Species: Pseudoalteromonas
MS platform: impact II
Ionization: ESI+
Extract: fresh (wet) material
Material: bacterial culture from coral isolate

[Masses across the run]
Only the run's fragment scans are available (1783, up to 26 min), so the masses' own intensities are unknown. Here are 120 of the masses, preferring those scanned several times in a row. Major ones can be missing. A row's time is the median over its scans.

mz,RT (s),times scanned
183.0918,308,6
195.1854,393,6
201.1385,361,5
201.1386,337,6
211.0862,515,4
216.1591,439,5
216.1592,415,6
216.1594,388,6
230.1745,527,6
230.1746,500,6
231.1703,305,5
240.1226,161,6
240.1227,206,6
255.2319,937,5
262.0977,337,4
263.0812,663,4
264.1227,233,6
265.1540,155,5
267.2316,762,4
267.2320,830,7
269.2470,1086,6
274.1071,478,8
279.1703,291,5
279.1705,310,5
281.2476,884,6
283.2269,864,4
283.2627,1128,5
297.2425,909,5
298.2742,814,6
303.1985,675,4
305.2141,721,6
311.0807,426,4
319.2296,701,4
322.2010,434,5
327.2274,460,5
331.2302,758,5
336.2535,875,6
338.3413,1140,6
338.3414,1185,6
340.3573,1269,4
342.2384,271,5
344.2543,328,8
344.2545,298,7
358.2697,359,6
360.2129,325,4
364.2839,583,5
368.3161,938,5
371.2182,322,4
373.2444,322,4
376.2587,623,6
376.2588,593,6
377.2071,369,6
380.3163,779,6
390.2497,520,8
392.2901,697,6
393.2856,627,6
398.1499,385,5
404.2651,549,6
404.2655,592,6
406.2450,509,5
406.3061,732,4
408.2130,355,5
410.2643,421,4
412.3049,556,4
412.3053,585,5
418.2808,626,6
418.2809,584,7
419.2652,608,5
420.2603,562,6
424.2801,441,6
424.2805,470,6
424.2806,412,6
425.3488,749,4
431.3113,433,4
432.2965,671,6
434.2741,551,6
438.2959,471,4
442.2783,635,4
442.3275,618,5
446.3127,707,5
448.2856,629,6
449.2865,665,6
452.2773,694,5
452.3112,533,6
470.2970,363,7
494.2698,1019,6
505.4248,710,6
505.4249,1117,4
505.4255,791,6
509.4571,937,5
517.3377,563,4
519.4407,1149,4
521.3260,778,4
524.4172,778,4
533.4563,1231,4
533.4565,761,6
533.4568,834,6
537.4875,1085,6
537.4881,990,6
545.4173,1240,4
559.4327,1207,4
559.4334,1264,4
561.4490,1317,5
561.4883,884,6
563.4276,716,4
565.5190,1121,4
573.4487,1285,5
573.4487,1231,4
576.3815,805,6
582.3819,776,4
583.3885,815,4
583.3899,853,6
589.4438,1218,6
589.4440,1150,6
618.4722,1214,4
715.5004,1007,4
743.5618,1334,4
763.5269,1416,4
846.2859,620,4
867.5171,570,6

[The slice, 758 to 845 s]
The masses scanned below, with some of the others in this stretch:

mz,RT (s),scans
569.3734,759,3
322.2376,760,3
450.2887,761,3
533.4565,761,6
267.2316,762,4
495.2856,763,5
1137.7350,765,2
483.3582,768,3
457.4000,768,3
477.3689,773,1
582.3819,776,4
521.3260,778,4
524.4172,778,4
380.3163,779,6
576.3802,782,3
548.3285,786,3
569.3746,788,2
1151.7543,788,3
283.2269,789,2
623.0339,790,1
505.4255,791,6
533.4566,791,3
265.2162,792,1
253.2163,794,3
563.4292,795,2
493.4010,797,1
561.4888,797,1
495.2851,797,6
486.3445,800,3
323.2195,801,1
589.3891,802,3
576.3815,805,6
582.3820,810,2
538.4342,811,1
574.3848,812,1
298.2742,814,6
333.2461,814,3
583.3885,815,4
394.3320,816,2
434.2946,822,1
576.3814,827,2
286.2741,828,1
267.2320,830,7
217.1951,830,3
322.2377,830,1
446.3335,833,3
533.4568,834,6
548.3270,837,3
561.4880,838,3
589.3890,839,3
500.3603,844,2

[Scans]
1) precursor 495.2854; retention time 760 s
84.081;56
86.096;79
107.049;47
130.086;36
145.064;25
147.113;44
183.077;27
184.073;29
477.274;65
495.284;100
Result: Ion C29H39N2O5+; neutral C29H38N2O5, RDBE 12; structure open.
Peaks: 495.284: C29H39N2O5+ (precursor); 477.274: C29H37N2O4+ (loss of H2O); 183.077: C8H11N2O3+; 147.113: C6H15N2O2+; 145.064: C10H9O+; 130.086: C6H12NO2+; 107.049: C7H7O+; 86.096: C5H12N+; 84.081: C5H10N+

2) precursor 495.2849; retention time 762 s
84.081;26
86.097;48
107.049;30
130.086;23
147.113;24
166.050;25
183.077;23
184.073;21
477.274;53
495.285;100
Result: Precursor ion composition C29H39N2O5+; no structure assigned.
Peaks: 495.285: C29H39N2O5+ (precursor); 477.274: C29H37N2O4+ (loss of H2O); 183.077: C8H11N2O3+; 166.050: C8H8NO3+; 147.113: C6H15N2O2+; 130.086: C6H12NO2+; 107.049: C7H7O+; 86.097: C5H12N+; 84.081: C5H10N+

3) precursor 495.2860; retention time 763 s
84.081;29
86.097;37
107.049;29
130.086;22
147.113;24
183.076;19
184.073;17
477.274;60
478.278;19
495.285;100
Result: C29H39N2O5+; most likely C29H38N2O5 as [M+H]+. No structure assigned.
Peaks: 495.285: C29H39N2O5+ (precursor); 477.274: C29H37N2O4+ (loss of H2O); 183.076: C8H11N2O3+; 147.113: C6H15N2O2+; 130.086: C6H12NO2+; 107.049: C7H7O+; 86.097: C5H12N+; 84.081: C5H10N+

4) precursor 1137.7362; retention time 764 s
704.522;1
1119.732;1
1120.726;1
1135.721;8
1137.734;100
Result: Best ion formula, uncertain: C56H98N12NaO11+.

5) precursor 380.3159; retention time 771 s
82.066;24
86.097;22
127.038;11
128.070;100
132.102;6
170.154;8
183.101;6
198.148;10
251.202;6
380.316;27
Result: C23H42NO3+; most likely C23H41NO3 as [M+H]+. No structure assigned.
Peaks: 380.316: C23H42NO3+ (precursor); 198.148: C11H20NO2+ (loss of C12H22O); 183.101: C10H15O3+ (loss of C13H27N); 170.154: C10H20NO+; 132.102: C6H14NO2+; 128.070: C6H10NO2+; 127.038: C6H7O3+; 86.097: C5H12N+; 82.066: C5H8N+

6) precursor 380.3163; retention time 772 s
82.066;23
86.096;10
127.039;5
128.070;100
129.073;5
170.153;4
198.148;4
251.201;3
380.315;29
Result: C23H42NO3+; most likely C23H41NO3 as [M+H]+. No structure assigned.
Peaks: 380.315: C23H42NO3+ (precursor); 128.070: C6H10NO2+; 127.039: C6H7O3+; 86.096: C5H12N+; 82.066: C5H8N+

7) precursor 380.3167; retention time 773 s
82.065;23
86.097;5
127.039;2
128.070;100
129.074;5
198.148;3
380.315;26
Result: C23H42NO3+; most likely C23H41NO3 as [M+H]+. No structure assigned.
Peaks: 380.315: C23H42NO3+ (precursor); 128.070: C6H10NO2+; 86.097: C5H12N+; 82.065: C5H8N+

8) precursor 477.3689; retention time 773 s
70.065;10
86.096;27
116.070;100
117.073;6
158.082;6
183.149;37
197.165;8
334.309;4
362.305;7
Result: Best ion formula, uncertain: C28H49N2O4+. Class: Carboxylic acids and derivatives.
Peaks: 362.305: C23H40NO2+ (loss of C5H9NO2); 334.309: C22H40NO+ (loss of C6H9NO3); 197.165: C11H21N2O+; 183.149: C10H19N2O+; 158.082: C7H12NO3+; 116.070: C5H10NO2+; 86.096: C5H12N+; 70.065: C4H8N+

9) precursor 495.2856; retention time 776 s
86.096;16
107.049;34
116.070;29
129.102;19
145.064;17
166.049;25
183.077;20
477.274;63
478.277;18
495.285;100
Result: C29H39N2O5+; most likely C29H38N2O5 as [M+H]+. No structure assigned.
Peaks: 495.285: C29H39N2O5+ (precursor); 477.274: C29H37N2O4+ (loss of H2O); 183.077: C8H11N2O3+; 166.049: C8H8NO3+; 145.064: C10H9O+; 129.102: C6H13N2O+; 116.070: C5H10NO2+; 107.049: C7H7O+; 86.096: C5H12N+
Ranked candidates for C29H38N2O5 [M+H]+: Ikarugamycin epoxide, CCC1C(C)CC2C3CC4C=CC(O)=C5C(=O)NC(CCCNC(=O)C=CCC4C3C3OC3C12)C5=O: 22%; Xanthobaccin C, CCC1CC2CC3C4CC=CC(=O)NCCCC5NC(=O)C(=C5O)C(=O)C=CC4CC(=O)C3C2C1C: 5%; none of these: 73%

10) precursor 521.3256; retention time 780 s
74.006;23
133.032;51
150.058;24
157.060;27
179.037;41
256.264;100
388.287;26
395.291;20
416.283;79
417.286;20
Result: C25H49N2O7S+; most likely C25H48N2O7S as [M+H]+. No structure assigned.
Peaks: 416.283: C22H42NO4S+ (loss of C3H7NO3); 395.291: C22H39N2O4+; 388.287: C21H42NO3S+ (loss of C4H7NO4); 256.264: C16H34NO+; 179.037: C6H11O4S+; 157.060: C6H9N2O3+; 150.058: C5H12NO2S+; 133.032: C5H9O2S+; 74.006: C2H4NS+
Ranked candidates for C25H48N2O7S [M+H]+: CCCCCCCCCCCCCCCC(=O)NC(CSCC(O)CO)C(=O)NC(CO)C(=O)O: 48%; CCCCCCCCCCCCCCCC(=O)OC(CO)CSCC(N)C(=O)NC(CO)C(=O)O: 7%; CCCCCCCCCCCCCCCC(=O)OCC(O)CSCC(N)C(=O)NC(CO)C(=O)O: 6%; none of these: 39%

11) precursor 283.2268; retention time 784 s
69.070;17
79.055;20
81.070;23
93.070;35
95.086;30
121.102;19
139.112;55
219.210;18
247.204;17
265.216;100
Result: A weak lead: FA 17:2;O, C17H30O3, [M+H]+.
Peaks: 265.216: C17H29O2+ (loss of H2O); 219.210: C16H27+ (loss of CH2O2 + H2O); 139.112: C9H15O+ (loss of C8H16O2); 121.102: C9H13+ (loss of C8H18O3); 95.086: C7H11+ (loss of C10H20O3); 93.070: C7H9+ (loss of C10H22O3); 81.070: C6H9+; 79.055: C6H7+; 69.070: C5H9+

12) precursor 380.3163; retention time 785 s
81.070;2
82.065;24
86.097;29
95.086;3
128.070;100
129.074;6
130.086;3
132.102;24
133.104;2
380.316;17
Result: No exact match. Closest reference: a known compound, CCCCCCCCCCCCCCCCC(=O)NC(CC(C)C)C(=O)O ([M+H]+ 384.3472), shifted by -4.0313 (-H4). (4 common, 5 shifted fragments) That gives C23H41NO3 ([M+H]+). The scaffold is a hypothesis.
Peaks: 380.316: C23H42NO3+ (precursor); 132.102: C6H14NO2+; 128.070: C6H10NO2+; 95.086: C7H11+; 86.097: C5H12N+; 82.065: C5H8N+; 81.070: C6H9+

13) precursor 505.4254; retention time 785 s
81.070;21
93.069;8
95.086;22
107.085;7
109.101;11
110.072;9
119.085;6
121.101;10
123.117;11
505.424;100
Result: The ion is C32H57O4+.
Peaks: 505.424: C32H57O4+ (precursor); 123.117: C9H15+; 121.101: C9H13+; 119.085: C9H11+; 109.101: C8H13+; 107.085: C8H11+; 95.086: C7H11+; 93.069: C7H9+; 81.070: C6H9+

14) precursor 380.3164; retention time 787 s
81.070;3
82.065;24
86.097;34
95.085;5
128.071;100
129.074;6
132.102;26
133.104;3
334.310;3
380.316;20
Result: Level 3: related to the [M+H]+ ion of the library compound, CCCCCCCCCCCCCCCCC(=O)NC(CC(C)C)C(=O)O, with -H4 (-4.0313 Da). 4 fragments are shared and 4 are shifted. That gives C23H41NO3 ([M+H]+). Treat the relationship as a lead only.
Peaks: 380.316: C23H42NO3+ (precursor); 132.102: C6H14NO2+; 128.071: C6H10NO2+; 95.085: C7H11+; 86.097: C5H12N+; 82.065: C5H8N+; 81.070: C6H9+

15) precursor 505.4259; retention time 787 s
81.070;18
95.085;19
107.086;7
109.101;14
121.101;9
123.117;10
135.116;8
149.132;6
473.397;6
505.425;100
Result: The ion is C32H57O4+.
Peaks: 505.425: C32H57O4+ (precursor); 149.132: C11H17+; 135.116: C10H15+; 123.117: C9H15+; 121.101: C9H13+; 109.101: C8H13+; 107.086: C8H11+; 95.085: C7H11+; 81.070: C6H9+

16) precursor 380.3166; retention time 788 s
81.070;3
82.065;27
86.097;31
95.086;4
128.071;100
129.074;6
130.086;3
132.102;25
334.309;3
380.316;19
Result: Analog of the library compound (CCCCCCCCCCCCCCCCC(=O)NC(CC(C)C)C(=O)O); mass difference -4.0313, -H4. 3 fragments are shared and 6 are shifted. So [M+H]+ of C23H41NO3. The link is tentative.
Peaks: 380.316: C23H42NO3+ (precursor); 132.102: C6H14NO2+; 128.071: C6H10NO2+; 95.086: C7H11+; 86.097: C5H12N+; 82.065: C5H8N+; 81.070: C6H9+

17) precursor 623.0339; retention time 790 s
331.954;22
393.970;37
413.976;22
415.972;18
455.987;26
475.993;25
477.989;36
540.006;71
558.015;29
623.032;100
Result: Unassigned.

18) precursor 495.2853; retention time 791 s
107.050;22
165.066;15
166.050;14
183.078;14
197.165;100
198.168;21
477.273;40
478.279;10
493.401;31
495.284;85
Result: C29H39N2O5+; most likely C29H38N2O5 as [M+H]+. No structure assigned.
Peaks: 495.284: C29H39N2O5+ (precursor); 197.165: C11H21N2O+; 166.050: C8H8NO3+; 165.066: C8H9N2O2+; 107.050: C7H7O+
Ranked candidates for C29H38N2O5 [M+H]+: Ikarugamycin epoxide, CCC1C(C)CC2C3CC4C=CC(O)=C5C(=O)NC(CCCNC(=O)C=CCC4C3C3OC3C12)C5=O: 8%; Xanthobaccin C, CCC1CC2CC3C4CC=CC(=O)NCCCC5NC(=O)C(=C5O)C(=O)C=CC4CC(=O)C3C2C1C: 4%; none of these: 88%

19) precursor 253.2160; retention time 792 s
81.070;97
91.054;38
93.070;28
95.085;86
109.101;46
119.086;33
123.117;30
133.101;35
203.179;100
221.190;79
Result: The ion is C16H29O2+.
Peaks: 221.190: C15H25O+ (loss of CH4O); 203.179: C15H23+; 133.101: C10H13+; 123.117: C9H15+ (loss of C7H14O2); 119.086: C9H11+; 109.101: C8H13+ (loss of C8H16O2); 95.085: C7H11+ (loss of C9H18O2); 93.070: C7H9+ (loss of C9H20O2); 91.054: C7H7+; 81.070: C6H9+ (loss of C10H20O2)

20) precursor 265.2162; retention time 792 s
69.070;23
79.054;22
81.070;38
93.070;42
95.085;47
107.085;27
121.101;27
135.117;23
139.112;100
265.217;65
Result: Elutes with scan 11, and the two masses fit one molecule, C17H30O3, as [M+H]+ there and [M+H-H2O]+ here. That would make the ion C17H29O2+.
Peaks: 265.217: C17H29O2+ (precursor); 139.112: C9H15O+ (loss of C8H14O); 135.117: C10H15+ (loss of C7H14O2); 121.101: C9H13+ (loss of C8H16O2); 107.085: C8H11+ (loss of C9H18O2); 95.085: C7H11+ (loss of C10H18O2); 93.070: C7H9+ (loss of C10H20O2); 81.070: C6H9+ (loss of C11H20O2); 79.054: C6H7+ (loss of C11H22O2); 69.070: C5H9+ (loss of C12H20O2)

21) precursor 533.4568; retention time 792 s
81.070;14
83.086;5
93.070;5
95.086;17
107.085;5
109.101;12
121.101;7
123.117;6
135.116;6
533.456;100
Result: Best ion formula, uncertain: C34H61O4+.
Peaks: 533.456: C34H61O4+ (precursor); 135.116: C10H15+; 123.117: C9H15+; 121.101: C9H13+; 109.101: C8H13+; 107.085: C8H11+; 95.086: C7H11+; 93.070: C7H9+; 83.086: C6H11+; 81.070: C6H9+

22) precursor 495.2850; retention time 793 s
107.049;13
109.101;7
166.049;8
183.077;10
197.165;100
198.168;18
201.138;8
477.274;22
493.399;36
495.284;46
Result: C29H39N2O5+; most likely C29H38N2O5 as [M+H]+. No structure assigned.
Peaks: 495.284: C29H39N2O5+ (precursor); 477.274: C29H37N2O4+ (loss of H2O); 201.138: C13H17N2+; 197.165: C11H21N2O+; 183.077: C8H11N2O3+; 166.049: C8H8NO3+; 109.101: C8H13+; 107.049: C7H7O+
Ranked candidates for C29H38N2O5 [M+H]+: Ikarugamycin epoxide, CCC1C(C)CC2C3CC4C=CC(O)=C5C(=O)NC(CCCNC(=O)C=CCC4C3C3OC3C12)C5=O: 8%; Xanthobaccin C, CCC1CC2CC3C4CC=CC(=O)NCCCC5NC(=O)C(=C5O)C(=O)C=CC4CC(=O)C3C2C1C: 4%; none of these: 88%

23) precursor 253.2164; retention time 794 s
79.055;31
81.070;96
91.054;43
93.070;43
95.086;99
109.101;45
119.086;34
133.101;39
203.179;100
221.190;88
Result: The ion is C16H29O2+.
Peaks: 221.190: C15H25O+ (loss of CH4O); 203.179: C15H23+; 133.101: C10H13+; 119.086: C9H11+; 109.101: C8H13+ (loss of C8H16O2); 95.086: C7H11+ (loss of C9H18O2); 93.070: C7H9+ (loss of C9H20O2); 91.054: C7H7+; 81.070: C6H9+ (loss of C10H20O2); 79.055: C6H7+ (loss of C10H22O2)

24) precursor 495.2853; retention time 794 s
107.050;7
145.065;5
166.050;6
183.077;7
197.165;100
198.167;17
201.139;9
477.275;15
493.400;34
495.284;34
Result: C29H39N2O5+; most likely C29H38N2O5 as [M+H]+. No structure assigned.
Peaks: 495.284: C29H39N2O5+ (precursor); 477.275: C29H37N2O4+ (loss of H2O); 201.139: C13H17N2+; 197.165: C11H21N2O+; 183.077: C8H11N2O3+; 166.050: C8H8NO3+; 145.065: C10H9O+; 107.050: C7H7O+
Ranked candidates for C29H38N2O5 [M+H]+: Ikarugamycin epoxide, CCC1C(C)CC2C3CC4C=CC(O)=C5C(=O)NC(CCCNC(=O)C=CCC4C3C3OC3C12)C5=O: 8%; Xanthobaccin C, CCC1CC2CC3C4CC=CC(=O)NCCCC5NC(=O)C(=C5O)C(=O)C=CC4CC(=O)C3C2C1C: 4%; none of these: 88%

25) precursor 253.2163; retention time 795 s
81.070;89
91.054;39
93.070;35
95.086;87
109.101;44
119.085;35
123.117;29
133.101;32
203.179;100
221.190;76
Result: The ion is C16H29O2+.
Peaks: 221.190: C15H25O+ (loss of CH4O); 203.179: C15H23+; 133.101: C10H13+; 123.117: C9H15+ (loss of C7H14O2); 119.085: C9H11+; 109.101: C8H13+ (loss of C8H16O2); 95.086: C7H11+ (loss of C9H18O2); 93.070: C7H9+ (loss of C9H20O2); 91.054: C7H7+; 81.070: C6H9+ (loss of C10H20O2)

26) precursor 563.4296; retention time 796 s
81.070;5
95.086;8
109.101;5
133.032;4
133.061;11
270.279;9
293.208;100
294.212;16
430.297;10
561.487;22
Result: Low-mass fragments fit 95.086 C7H11+, 81.070 C6H9+.

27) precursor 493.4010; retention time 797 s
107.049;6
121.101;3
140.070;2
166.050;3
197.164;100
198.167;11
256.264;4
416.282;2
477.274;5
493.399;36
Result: Formula candidates: C29H53N2O4+, score 0.24. Low-mass fragments fit 107.049 C7H7O+.

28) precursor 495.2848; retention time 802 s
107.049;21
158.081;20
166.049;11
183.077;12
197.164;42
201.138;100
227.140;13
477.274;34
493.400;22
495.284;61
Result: Best ion formula, uncertain: C29H39N2O5+.
Peaks: 495.284: C29H39N2O5+ (precursor); 477.274: C29H37N2O4+ (loss of H2O); 227.140: C11H19N2O3+; 201.138: C13H17N2+; 197.164: C11H21N2O+; 183.077: C8H11N2O3+; 166.049: C8H8NO3+; 158.081: C7H12NO3+; 107.049: C7H7O+

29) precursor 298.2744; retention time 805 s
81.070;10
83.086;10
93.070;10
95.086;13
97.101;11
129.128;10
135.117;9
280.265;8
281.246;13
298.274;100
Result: The ion is C18H36NO2+.
Peaks: 298.274: C18H36NO2+ (precursor); 281.246: C18H33O2+ (loss of NH3); 135.117: C10H15+; 129.128: C8H17O+ (loss of C10H19NO); 97.101: C7H13+; 95.086: C7H11+; 93.070: C7H9+; 83.086: C6H11+; 81.070: C6H9+

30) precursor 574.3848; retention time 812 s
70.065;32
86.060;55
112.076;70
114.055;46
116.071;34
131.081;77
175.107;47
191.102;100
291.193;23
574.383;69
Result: Low-mass fragments fit 131.081 C5H11N2O2+, 116.071 C5H10NO2+, 114.055 C5H8NO2+, 112.076 C6H10NO+, 86.060 C4H8NO+, 70.065 C4H8N+. Often a marker: 70.065 (proline immonium); isomers are possible.

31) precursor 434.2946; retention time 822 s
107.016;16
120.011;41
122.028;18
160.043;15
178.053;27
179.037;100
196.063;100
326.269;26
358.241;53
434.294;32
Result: C22H44NO5S+; most likely C22H43NO5S as [M+H]+. No structure assigned.
Peaks: 434.294: C22H44NO5S+ (precursor); 358.241: C19H36NO3S+ (loss of C3H8O2); 326.269: C19H36NO3+ (loss of C3H8O2S); 196.063: C6H14NO4S+; 179.037: C6H11O4S+; 178.053: C6H12NO3S+; 160.043: C6H10NO2S+; 122.028: C3H8NO2S+; 120.011: C3H6NO2S+; 107.016: C3H7O2S+
Ranked candidates for C22H43NO5S [M+H]+: CCCCCCCCCCCCCCCC(=O)NC(CSCC(O)CO)C(=O)O: 50%; CCCCCCCCCCCCCCCC(=O)NC(CSC(CO)CO)C(=O)O: 9%; none of these: 41%

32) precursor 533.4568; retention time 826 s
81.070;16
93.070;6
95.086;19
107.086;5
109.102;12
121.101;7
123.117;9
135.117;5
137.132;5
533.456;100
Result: Best ion formula, uncertain: C34H61O4+.
Peaks: 533.456: C34H61O4+ (precursor); 137.132: C10H17+; 135.117: C10H15+; 123.117: C9H15+; 121.101: C9H13+; 109.102: C8H13+; 107.086: C8H11+; 95.086: C7H11+; 93.070: C7H9+; 81.070: C6H9+

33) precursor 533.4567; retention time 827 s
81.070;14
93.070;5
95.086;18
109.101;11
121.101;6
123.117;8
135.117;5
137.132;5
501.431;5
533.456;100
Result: Best ion formula, uncertain: C34H61O4+.
Peaks: 533.456: C34H61O4+ (precursor); 501.431: C33H57O3+ (loss of CH4O); 137.132: C10H17+; 135.117: C10H15+; 123.117: C9H15+; 121.101: C9H13+; 109.101: C8H13+; 95.086: C7H11+; 93.070: C7H9+; 81.070: C6H9+

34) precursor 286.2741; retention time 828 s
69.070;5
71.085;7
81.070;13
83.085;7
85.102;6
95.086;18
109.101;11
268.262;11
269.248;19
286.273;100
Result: Likely Pentadecanoyl Ethanolamide, CCCCCCCCCCCCCCC(=O)NCCO or a close isomer (C17H35NO2, [M+H]+).
Peaks: 286.273: C17H36NO2+ (precursor); 269.248: C17H33O2+ (loss of NH3); 268.262: C17H34NO+ (loss of H2O); 109.101: C8H13+; 95.086: C7H11+; 83.085: C6H11+; 81.070: C6H9+; 71.085: C5H11+; 69.070: C5H9+
Ranked candidates for C17H35NO2 [M+H]+: Pentadecanoyl Ethanolamide, CCCCCCCCCCCCCCC(=O)NCCO: 12%; none of these: 88%

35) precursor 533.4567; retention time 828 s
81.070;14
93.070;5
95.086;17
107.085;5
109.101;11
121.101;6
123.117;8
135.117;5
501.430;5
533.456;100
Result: Best ion formula, uncertain: C34H61O4+.
Peaks: 533.456: C34H61O4+ (precursor); 501.430: C33H57O3+ (loss of CH4O); 135.117: C10H15+; 123.117: C9H15+; 121.101: C9H13+; 109.101: C8H13+; 107.085: C8H11+; 95.086: C7H11+; 93.070: C7H9+; 81.070: C6H9+

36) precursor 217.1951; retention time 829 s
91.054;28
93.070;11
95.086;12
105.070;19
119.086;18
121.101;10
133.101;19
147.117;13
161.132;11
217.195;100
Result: The ion is C16H25+. Possibly formed in the source.
Peaks: 217.195: C16H25+ (precursor); 161.132: C12H17+ (loss of C4H8); 147.117: C11H15+ (loss of C5H10); 133.101: C10H13+ (loss of C6H12); 121.101: C9H13+ (loss of C7H12); 119.086: C9H11+ (loss of C7H14); 105.070: C8H9+ (loss of C8H16); 95.086: C7H11+ (loss of C9H14); 93.070: C7H9+ (loss of C9H16); 91.054: C7H7+ (loss of C9H18)

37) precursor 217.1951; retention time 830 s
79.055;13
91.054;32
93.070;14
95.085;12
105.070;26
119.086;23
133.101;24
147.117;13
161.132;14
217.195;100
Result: The ion is C16H25+. Possibly formed in the source.
Peaks: 217.195: C16H25+ (precursor); 161.132: C12H17+ (loss of C4H8); 147.117: C11H15+ (loss of C5H10); 133.101: C10H13+ (loss of C6H12); 119.086: C9H11+ (loss of C7H14); 105.070: C8H9+ (loss of C8H16); 95.085: C7H11+ (loss of C9H14); 93.070: C7H9+ (loss of C9H16); 91.054: C7H7+ (loss of C9H18); 79.055: C6H7+ (loss of C10H18)

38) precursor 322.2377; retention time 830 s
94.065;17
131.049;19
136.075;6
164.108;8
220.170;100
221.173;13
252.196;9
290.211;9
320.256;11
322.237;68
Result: The ion is C19H32NO3+.
Peaks: 322.237: C19H32NO3+ (precursor); 290.211: C18H28NO2+ (loss of CH4O); 252.196: C15H26NO2+ (loss of C4H6O); 220.170: C14H22NO+ (loss of C5H10O2); 136.075: C8H10NO+ (loss of C11H22O2); 131.049: C9H7O+; 94.065: C6H8N+

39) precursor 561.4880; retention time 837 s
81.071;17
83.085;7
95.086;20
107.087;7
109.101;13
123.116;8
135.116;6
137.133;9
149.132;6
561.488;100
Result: Level 3: C18H32O2 | [2M+H]+ | FA 18:2 or isomer. Double-bond position and branching are not determined.
Peaks: 561.488: C36H65O4+ (precursor); 149.132: C11H17+; 137.133: C10H17+; 135.116: C10H15+; 123.116: C9H15+; 109.101: C8H13+; 95.086: C7H11+; 83.085: C6H11+; 81.071: C6H9+

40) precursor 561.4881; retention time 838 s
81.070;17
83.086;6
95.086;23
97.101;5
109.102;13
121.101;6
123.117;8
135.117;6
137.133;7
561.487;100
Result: The ion is C36H65O4+. Class: Fatty Acyls.
Peaks: 561.487: C36H65O4+ (precursor); 137.133: C10H17+; 135.117: C10H15+; 123.117: C9H15+; 121.101: C9H13+; 109.102: C8H13+; 97.101: C7H13+; 95.086: C7H11+; 83.086: C6H11+; 81.070: C6H9+

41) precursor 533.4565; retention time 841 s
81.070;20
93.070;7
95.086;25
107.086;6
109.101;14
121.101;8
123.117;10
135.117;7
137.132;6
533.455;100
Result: Best ion formula, uncertain: C34H61O4+.
Peaks: 533.455: C34H61O4+ (precursor); 137.132: C10H17+; 135.117: C10H15+; 123.117: C9H15+; 121.101: C9H13+; 109.101: C8H13+; 107.086: C8H11+; 95.086: C7H11+; 93.070: C7H9+; 81.070: C6H9+

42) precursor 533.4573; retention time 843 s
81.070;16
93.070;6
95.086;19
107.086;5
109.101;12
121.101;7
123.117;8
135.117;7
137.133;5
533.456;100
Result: Best ion formula, uncertain: C34H61O4+.
Peaks: 533.456: C34H61O4+ (precursor); 137.133: C10H17+; 135.117: C10H15+; 123.117: C9H15+; 121.101: C9H13+; 109.101: C8H13+; 107.086: C8H11+; 95.086: C7H11+; 93.070: C7H9+; 81.070: C6H9+

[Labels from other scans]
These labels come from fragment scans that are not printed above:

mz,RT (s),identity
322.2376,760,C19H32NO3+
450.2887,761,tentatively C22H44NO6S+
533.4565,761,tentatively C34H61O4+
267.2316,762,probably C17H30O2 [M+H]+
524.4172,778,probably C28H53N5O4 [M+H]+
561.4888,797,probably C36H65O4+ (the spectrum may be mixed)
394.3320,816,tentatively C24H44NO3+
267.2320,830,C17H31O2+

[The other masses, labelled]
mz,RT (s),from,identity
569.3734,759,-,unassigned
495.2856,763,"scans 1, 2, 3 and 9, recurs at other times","probably C29H38N2O5 [M+H]+ (perhaps background, or a peak's tail)"
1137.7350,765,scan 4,tentatively C56H98N12NaO11+
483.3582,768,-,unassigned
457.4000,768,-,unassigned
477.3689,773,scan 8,tentatively C28H49N2O4+
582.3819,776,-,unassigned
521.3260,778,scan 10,probably C25H48N2O7S [M+H]+
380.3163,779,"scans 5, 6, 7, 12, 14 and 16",probably C23H41NO3 [M+H]+
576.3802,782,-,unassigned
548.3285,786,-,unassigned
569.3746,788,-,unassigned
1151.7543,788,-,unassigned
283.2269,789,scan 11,"tentatively FA 17:2;O, C17H30O3 [M+H]+"
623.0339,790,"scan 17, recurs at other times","unassigned (perhaps background, or a peak's tail)"
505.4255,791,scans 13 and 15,C32H57O4+
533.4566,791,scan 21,tentatively C34H61O4+
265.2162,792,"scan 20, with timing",probably [M+H-H2O]+ of the molecule that gives 283.2269 (tentatively FA 17:2;O)
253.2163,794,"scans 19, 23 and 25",C16H29O2+
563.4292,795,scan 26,unassigned
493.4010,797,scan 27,unassigned
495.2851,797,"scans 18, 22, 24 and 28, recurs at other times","probably C29H38N2O5 [M+H]+ (perhaps background, or a peak's tail)"
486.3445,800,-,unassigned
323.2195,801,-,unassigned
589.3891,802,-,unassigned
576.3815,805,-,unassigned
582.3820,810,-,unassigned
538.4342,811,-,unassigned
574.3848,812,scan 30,unassigned
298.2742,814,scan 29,C18H36NO2+
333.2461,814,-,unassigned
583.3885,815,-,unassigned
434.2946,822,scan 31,probably C22H43NO5S [M+H]+
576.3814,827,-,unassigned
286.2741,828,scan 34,"likely Pentadecanoyl Ethanolamide or an isomer, C17H35NO2 [M+H]+"
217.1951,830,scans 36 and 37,C16H25+
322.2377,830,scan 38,C19H32NO3+
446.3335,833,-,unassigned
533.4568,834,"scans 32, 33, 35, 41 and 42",tentatively C34H61O4+
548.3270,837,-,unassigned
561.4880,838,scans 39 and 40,"tentatively FA 18:2 or an isomer, C18H32O2 [2M+H]+"
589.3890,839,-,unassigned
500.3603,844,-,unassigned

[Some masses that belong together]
- At 789 s, 2 masses probably come from one molecule, tentatively FA 17:2;O (C17H30O3): 283.2269 [M+H]+ and 265.2162 [M+H-H2O]+.